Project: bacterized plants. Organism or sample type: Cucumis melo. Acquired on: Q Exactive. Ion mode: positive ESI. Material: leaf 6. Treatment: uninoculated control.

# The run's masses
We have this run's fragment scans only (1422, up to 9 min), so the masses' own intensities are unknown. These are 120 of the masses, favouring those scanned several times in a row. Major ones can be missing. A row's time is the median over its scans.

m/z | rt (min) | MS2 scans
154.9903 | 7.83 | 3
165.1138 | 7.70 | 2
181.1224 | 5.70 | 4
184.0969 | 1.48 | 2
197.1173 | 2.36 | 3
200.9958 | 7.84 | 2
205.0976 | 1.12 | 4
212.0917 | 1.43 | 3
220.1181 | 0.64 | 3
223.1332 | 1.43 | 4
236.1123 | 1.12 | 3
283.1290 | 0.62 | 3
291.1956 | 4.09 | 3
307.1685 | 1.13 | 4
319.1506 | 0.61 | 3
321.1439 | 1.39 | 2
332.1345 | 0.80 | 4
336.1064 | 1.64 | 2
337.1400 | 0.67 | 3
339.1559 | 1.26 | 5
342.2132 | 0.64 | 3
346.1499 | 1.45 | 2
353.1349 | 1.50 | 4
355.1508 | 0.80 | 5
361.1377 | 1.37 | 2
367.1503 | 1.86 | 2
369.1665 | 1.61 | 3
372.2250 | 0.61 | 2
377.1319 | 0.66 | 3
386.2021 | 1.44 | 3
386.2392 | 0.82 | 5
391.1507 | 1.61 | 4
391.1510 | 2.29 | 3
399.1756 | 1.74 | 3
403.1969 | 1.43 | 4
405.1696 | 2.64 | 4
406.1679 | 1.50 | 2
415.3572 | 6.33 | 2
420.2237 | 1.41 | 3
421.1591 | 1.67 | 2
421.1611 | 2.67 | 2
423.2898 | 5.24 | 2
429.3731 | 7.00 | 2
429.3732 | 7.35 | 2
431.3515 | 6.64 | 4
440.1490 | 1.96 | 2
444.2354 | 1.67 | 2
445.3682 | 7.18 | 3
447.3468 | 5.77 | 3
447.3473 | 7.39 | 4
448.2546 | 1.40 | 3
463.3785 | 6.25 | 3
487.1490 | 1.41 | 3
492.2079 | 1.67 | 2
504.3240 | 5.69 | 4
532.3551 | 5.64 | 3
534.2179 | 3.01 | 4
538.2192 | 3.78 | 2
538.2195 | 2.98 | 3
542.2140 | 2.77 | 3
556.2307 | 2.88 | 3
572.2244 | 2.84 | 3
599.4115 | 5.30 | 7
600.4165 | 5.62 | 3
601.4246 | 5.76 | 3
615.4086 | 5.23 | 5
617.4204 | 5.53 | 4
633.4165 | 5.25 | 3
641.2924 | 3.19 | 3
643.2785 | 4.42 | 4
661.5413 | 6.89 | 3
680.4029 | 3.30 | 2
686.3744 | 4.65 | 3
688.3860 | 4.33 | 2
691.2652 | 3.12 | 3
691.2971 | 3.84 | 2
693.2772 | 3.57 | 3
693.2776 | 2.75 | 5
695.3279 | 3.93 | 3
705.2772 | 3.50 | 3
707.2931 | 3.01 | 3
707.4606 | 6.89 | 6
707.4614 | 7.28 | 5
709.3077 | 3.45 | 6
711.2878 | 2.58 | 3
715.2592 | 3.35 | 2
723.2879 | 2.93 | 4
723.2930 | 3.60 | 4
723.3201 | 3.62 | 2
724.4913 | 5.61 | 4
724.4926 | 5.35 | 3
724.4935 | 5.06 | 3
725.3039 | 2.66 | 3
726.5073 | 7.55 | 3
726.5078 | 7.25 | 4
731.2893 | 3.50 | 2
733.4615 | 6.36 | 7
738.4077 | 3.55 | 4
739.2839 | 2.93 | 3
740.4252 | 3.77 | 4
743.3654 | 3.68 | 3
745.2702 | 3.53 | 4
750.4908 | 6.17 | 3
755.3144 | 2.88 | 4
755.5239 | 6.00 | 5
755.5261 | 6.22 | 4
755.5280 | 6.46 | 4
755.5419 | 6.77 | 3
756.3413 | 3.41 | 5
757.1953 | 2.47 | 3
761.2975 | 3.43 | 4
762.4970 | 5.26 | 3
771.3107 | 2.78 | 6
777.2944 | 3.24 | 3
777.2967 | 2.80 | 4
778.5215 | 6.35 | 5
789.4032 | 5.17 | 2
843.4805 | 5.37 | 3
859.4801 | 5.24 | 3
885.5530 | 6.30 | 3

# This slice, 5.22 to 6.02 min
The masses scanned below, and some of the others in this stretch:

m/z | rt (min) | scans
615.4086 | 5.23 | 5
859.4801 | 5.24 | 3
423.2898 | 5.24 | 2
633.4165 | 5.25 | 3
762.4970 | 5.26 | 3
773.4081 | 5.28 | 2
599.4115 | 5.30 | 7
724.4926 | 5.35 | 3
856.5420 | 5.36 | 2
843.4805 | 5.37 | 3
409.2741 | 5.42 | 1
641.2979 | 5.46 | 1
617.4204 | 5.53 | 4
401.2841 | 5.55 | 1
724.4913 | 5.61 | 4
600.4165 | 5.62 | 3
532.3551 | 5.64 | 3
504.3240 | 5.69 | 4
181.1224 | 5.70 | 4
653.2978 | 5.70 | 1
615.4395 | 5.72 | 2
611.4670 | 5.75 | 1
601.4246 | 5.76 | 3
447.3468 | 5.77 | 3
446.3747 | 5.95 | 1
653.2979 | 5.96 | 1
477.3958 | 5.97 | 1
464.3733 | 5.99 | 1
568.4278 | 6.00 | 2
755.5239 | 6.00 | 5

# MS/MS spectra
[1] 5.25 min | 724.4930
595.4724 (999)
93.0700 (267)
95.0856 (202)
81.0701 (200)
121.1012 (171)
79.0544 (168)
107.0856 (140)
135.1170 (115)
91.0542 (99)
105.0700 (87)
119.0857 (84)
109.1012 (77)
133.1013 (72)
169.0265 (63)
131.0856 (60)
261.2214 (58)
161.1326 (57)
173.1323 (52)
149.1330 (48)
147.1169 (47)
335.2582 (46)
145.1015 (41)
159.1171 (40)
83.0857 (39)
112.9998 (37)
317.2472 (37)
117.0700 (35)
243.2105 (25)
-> Tentative composition C40H71NO8P+.
Annotated peaks: 79.0544 C6H7+; 81.0701 C6H9+; 91.0542 C7H7+; 93.0700 C7H9+; 95.0856 C7H11+; 105.0700 C8H9+; 107.0856 C8H11+; 109.1012 C8H13+; 119.0857 C9H11+; 121.1012 C9H13+; 131.0856 C10H11+; 133.1013 C10H13+; 135.1170 C10H15+; 145.1015 C11H13+; 147.1169 C11H15+; 149.1330 C11H17+; 159.1171 C12H15+; 161.1326 C12H17+; 169.0265 C4H10O5P+; 173.1323 C13H17+; 261.2214 C18H29O+; 335.2582 C21H35O3+

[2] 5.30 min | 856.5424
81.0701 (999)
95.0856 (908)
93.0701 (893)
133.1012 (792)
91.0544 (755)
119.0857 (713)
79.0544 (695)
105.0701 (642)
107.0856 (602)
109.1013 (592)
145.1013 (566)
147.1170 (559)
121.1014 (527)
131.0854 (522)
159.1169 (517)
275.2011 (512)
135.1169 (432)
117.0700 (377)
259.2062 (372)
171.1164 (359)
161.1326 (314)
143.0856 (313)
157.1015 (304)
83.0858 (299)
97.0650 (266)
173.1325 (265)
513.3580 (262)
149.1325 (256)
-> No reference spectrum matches. Formula: undetermined. Fragments with one fitting formula: 173.1325 C13H17+, 171.1164 C13H15+, 161.1326 C12H17+, 159.1169 C12H15+, 157.1015 C12H13+, 149.1325 C11H17+, 147.1170 C11H15+, 145.1013 C11H13+, 143.0856 C11H11+, 135.1169 C10H15+, 133.1012 C10H13+, 131.0854 C10H11+, 121.1014 C9H13+, 119.0857 C9H11+, 117.0700 C9H9+, 109.1013 C8H13+, 107.0856 C8H11+, 105.0701 C8H9+, 97.0650 C6H9O+, 95.0856 C7H11+, 93.0701 C7H9+, 91.0544 C7H7+, 83.0858 C6H11+, 81.0701 C6H9+, 79.0544 C6H7+. Commonly read as 91.0544 (benzyl or tropylium), though other structures fit.

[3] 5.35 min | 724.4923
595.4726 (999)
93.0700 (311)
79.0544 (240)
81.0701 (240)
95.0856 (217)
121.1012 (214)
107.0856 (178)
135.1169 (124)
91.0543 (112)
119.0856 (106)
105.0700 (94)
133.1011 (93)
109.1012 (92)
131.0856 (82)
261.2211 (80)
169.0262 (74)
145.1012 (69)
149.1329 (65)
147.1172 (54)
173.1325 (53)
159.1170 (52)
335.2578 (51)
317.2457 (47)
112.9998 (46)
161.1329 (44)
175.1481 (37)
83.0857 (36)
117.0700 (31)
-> Tentative composition C40H71NO8P+.
Annotated peaks: 79.0544 C6H7+; 81.0701 C6H9+; 91.0543 C7H7+; 93.0700 C7H9+; 95.0856 C7H11+; 105.0700 C8H9+; 107.0856 C8H11+; 109.1012 C8H13+; 112.9998 CH6O4P+; 119.0856 C9H11+; 121.1012 C9H13+; 131.0856 C10H11+; 133.1011 C10H13+; 135.1169 C10H15+; 145.1012 C11H13+; 147.1172 C11H15+; 149.1329 C11H17+; 159.1170 C12H15+; 161.1329 C12H17+; 169.0262 C4H10O5P+; 173.1325 C13H17+; 261.2211 C18H29O+; 335.2578 C21H35O3+

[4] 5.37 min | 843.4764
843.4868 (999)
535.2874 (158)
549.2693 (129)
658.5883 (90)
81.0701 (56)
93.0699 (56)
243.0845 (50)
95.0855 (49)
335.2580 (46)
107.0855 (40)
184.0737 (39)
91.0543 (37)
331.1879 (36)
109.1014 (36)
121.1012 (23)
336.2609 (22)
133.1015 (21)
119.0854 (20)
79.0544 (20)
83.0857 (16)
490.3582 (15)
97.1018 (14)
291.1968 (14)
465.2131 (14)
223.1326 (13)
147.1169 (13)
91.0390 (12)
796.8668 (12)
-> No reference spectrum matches. Formula: undetermined. Fragments with one fitting formula: 147.1169 C11H15+, 133.1015 C10H13+, 121.1012 C9H13+, 119.0854 C9H11+, 109.1014 C8H13+, 107.0855 C8H11+, 97.1018 C7H13+, 95.0855 C7H11+, 93.0699 C7H9+, 91.0543 C7H7+, 91.0390 C3H7O3+, 83.0857 C6H11+, 81.0701 C6H9+, 79.0544 C6H7+. Commonly read as 91.0543 (benzyl or tropylium), though other structures fit.

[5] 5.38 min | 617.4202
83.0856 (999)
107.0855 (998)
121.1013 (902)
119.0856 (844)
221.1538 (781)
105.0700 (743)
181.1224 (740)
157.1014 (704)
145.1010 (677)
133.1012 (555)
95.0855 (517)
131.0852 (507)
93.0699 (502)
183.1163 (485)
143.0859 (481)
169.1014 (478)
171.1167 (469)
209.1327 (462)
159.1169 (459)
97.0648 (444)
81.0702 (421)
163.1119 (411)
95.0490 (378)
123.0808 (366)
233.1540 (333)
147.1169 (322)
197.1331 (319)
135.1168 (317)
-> Tentative composition C40H57O5+. Likely class: Prenol lipids.
Annotated peaks: 81.0702 C6H9+; 83.0856 C6H11+; 93.0699 C7H9+; 95.0490 C6H7O+; 95.0855 C7H11+; 97.0648 C6H9O+; 105.0700 C8H9+; 107.0855 C8H11+; 119.0856 C9H11+; 121.1013 C9H13+; 123.0808 C8H11O+; 131.0852 C10H11+; 133.1012 C10H13+; 135.1168 C10H15+; 143.0859 C11H11+; 145.1010 C11H13+; 147.1169 C11H15+; 157.1014 C12H13+; 159.1169 C12H15+; 163.1119 C11H15O+; 169.1014 C13H13+; 171.1167 C13H15+; 181.1224 C11H17O2+; 183.1163 C14H15+; 197.1331 C15H17+; 209.1327 C16H17+; 221.1538 C14H21O2+; 233.1540 C15H21O2+

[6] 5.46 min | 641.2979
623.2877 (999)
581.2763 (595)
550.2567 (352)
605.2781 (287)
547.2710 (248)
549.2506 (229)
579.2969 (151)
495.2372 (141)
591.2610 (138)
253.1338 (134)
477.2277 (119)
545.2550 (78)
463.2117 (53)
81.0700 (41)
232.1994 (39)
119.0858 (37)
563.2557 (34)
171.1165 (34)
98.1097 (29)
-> Likely formula C36H40N4O7 ([M+H]+, ion C36H41N4O7+). Likely class: Tetrapyrroles and derivatives.
Annotated peaks: 81.0700 C6H9+; 253.1338 C16H17N2O+; 549.2506 C33H33N4O4+ (C3H8O3 lost); 550.2567 C30H36N3O7+ (C6H5N lost); 579.2969 C35H39N4O4+ (CH2O3 lost); 581.2763 C34H37N4O5+ (C2H4O2 lost); 591.2610 C35H35N4O5+; 605.2781 C36H37N4O5+ (2 H2O lost); 623.2877 C36H39N4O6+ (H2O lost)

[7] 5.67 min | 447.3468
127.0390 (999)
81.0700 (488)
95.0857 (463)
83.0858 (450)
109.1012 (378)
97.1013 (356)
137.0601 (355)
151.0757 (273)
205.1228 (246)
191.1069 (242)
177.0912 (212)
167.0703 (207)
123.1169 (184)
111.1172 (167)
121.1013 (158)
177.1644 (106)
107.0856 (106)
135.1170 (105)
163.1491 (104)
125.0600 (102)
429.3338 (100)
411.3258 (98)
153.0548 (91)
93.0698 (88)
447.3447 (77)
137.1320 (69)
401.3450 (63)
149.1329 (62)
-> Composition C28H47O4+; not identified further.
Annotated peaks: 81.0700 C6H9+; 83.0858 C6H11+; 93.0698 C7H9+; 95.0857 C7H11+; 97.1013 C7H13+; 107.0856 C8H11+; 109.1012 C8H13+; 111.1172 C8H15+; 121.1013 C9H13+; 123.1169 C9H15+; 125.0600 C7H9O2+; 127.0390 C6H7O3+; 135.1170 C10H15+; 137.0601 C8H9O2+; 137.1320 C10H17+; 149.1329 C11H17+; 151.0757 C9H11O2+; 153.0548 C8H9O3+; 163.1491 C12H19+; 167.0703 C9H11O3+; 177.0912 C11H13O2+; 177.1644 C13H21+; 191.1069 C12H15O2+; 205.1228 C13H17O2+; 411.3258 C28H43O2+ (2 H2O lost); 447.3447 C28H47O4+ precursor

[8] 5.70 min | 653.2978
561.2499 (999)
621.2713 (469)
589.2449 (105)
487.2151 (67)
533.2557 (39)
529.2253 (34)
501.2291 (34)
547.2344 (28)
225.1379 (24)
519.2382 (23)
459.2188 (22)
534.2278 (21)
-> Likely formula C37H40N4O7 ([M+H]+, ion C37H41N4O7+). Likely class: Tetrapyrroles and derivatives.
Chance of each structure for C37H40N4O7 [M+H]+: C=Cc1c2[nH]c(c1C)C=C1N=C(C(=C(O)C(=O)OC)C3=NC(=CC4=NC(=C2)C(C)=C4CC)C(C)=C3C(=O)OC)C(CCC(=O)OC)C1C (0.14); C=Cc1c(C)c2cc3nc(c4c5nc(cc6[nH]c(cc1[nH]2)c(C)c6CC)C(C)=C5C(=O)OC4(OC)C(=O)OC)C(CCC(=O)OC)C3C (0.08); none of these (0.78)
Annotated peaks: 561.2499 C34H33N4O4+ (C3H8O3 lost); 589.2449 C35H33N4O5+; 621.2713 C36H37N4O6+ (CH4O lost)

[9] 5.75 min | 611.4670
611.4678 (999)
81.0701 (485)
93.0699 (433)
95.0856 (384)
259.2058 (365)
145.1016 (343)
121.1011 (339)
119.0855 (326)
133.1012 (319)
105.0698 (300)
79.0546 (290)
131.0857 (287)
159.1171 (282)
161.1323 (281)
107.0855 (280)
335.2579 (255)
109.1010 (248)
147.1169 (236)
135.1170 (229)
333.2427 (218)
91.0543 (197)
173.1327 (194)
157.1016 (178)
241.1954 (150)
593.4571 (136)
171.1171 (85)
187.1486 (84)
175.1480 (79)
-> Composition C39H63O5+; not identified further.
Annotated peaks: 79.0546 C6H7+; 81.0701 C6H9+; 91.0543 C7H7+; 93.0699 C7H9+; 95.0856 C7H11+; 105.0698 C8H9+; 107.0855 C8H11+; 109.1010 C8H13+; 119.0855 C9H11+; 121.1011 C9H13+; 131.0857 C10H11+; 133.1012 C10H13+; 135.1170 C10H15+; 145.1016 C11H13+; 147.1169 C11H15+; 157.1016 C12H13+; 159.1171 C12H15+; 161.1323 C12H17+; 171.1171 C13H15+; 173.1327 C13H17+; 175.1480 C13H19+; 187.1486 C14H19+; 241.1954 C18H25+; 259.2058 C18H27O+; 333.2427 C21H33O3+; 335.2579 C21H35O3+; 593.4571 C39H61O4+ (H2O lost); 611.4678 C39H63O5+ precursor

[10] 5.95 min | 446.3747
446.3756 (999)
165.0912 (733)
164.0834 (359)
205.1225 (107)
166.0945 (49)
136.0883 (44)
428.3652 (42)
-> Ion C27H48N3O2+; neutral C27H47N3O2, RDBE 6; structure open.
Annotated peaks: 164.0834 C10H12O2+•; 165.0912 C10H13O2+; 205.1225 C13H17O2+; 428.3652 C27H46N3O+ (H2O lost); 446.3756 C27H48N3O2+ precursor

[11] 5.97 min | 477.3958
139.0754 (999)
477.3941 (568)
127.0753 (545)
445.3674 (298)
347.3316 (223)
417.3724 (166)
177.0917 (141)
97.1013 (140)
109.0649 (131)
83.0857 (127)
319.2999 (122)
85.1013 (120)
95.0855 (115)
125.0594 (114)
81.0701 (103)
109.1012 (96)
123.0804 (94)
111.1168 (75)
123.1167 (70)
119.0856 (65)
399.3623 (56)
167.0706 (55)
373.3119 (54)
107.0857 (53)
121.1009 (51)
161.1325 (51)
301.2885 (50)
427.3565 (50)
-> Composition C30H53O4+; not identified further.
Annotated peaks: 81.0701 C6H9+; 83.0857 C6H11+; 85.1013 C6H13+; 95.0855 C7H11+; 97.1013 C7H13+; 107.0857 C8H11+; 109.0649 C7H9O+; 109.1012 C8H13+; 111.1168 C8H15+; 119.0856 C9H11+; 121.1009 C9H13+; 123.0804 C8H11O+; 123.1167 C9H15+; 125.0594 C7H9O2+; 127.0753 C7H11O2+; 139.0754 C8H11O2+; 161.1325 C12H17+; 167.0706 C9H11O3+; 177.0917 C11H13O2+; 301.2885 C22H37+ (C8H16O4 lost); 319.2999 C22H39O+ (C8H14O3 lost); 347.3316 C24H43O+ (C6H10O3 lost); 373.3119 C25H41O2+ (C5H12O2 lost); 399.3623 C28H47O+ (C2H6O3 lost); 417.3724 C28H49O2+ (C2H4O2 lost); 427.3565 C29H47O2+; 445.3674 C29H49O3+ (CH4O lost); 477.3941 C30H53O4+ precursor

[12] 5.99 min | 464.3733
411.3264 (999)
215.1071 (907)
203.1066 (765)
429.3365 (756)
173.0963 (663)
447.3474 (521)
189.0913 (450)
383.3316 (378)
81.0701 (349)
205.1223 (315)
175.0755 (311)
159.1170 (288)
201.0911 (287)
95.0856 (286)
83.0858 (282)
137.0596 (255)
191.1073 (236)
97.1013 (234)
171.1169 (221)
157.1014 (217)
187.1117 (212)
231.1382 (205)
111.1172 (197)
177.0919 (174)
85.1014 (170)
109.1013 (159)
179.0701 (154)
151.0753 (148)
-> Composition C28H50NO4+; not identified further.
Annotated peaks: 81.0701 C6H9+; 83.0858 C6H11+; 85.1014 C6H13+; 95.0856 C7H11+; 97.1013 C7H13+; 109.1013 C8H13+; 111.1172 C8H15+; 137.0596 C8H9O2+; 151.0753 C9H11O2+; 157.1014 C12H13+; 159.1170 C12H15+; 171.1169 C13H15+; 173.0963 C12H13O+; 175.0755 C11H11O2+; 177.0919 C11H13O2+; 179.0701 C10H11O3+; 187.1117 C13H15O+; 189.0913 C12H13O2+; 191.1073 C12H15O2+; 201.0911 C13H13O2+; 203.1066 C13H15O2+; 205.1223 C13H17O2+; 215.1071 C14H15O2+; 231.1382 C15H19O2+; 383.3316 C27H43O+; 411.3264 C28H43O2+ (2 H2O + NH3 lost); 429.3365 C28H45O3+ (H2O + NH3 lost); 447.3474 C28H47O4+ (NH3 lost)

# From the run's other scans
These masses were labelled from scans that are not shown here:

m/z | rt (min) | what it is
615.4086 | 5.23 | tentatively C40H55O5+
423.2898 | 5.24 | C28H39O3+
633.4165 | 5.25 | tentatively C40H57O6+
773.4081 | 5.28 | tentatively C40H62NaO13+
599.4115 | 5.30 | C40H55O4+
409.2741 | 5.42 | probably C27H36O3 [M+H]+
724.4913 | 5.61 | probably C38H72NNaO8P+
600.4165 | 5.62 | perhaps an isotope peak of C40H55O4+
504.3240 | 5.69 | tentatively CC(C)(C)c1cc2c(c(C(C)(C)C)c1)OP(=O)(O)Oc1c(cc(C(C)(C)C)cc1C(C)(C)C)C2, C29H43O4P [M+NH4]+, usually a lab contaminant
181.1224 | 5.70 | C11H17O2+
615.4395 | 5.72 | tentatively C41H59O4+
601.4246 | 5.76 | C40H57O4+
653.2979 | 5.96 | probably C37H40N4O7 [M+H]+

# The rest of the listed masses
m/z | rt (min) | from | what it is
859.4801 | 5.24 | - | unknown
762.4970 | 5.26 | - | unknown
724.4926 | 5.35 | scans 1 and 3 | tentatively C40H71NO8P+
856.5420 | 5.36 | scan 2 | unknown
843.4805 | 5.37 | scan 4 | unknown
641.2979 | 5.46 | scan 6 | probably C36H40N4O7 [M+H]+
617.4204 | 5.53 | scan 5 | tentatively C40H57O5+
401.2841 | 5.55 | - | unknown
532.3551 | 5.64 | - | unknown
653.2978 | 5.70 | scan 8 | probably C37H40N4O7 [M+H]+
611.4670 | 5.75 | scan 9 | C39H63O5+
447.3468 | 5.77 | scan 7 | C28H47O4+
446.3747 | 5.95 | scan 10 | C27H48N3O2+
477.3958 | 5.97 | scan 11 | C30H53O4+
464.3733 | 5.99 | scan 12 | C28H50NO4+
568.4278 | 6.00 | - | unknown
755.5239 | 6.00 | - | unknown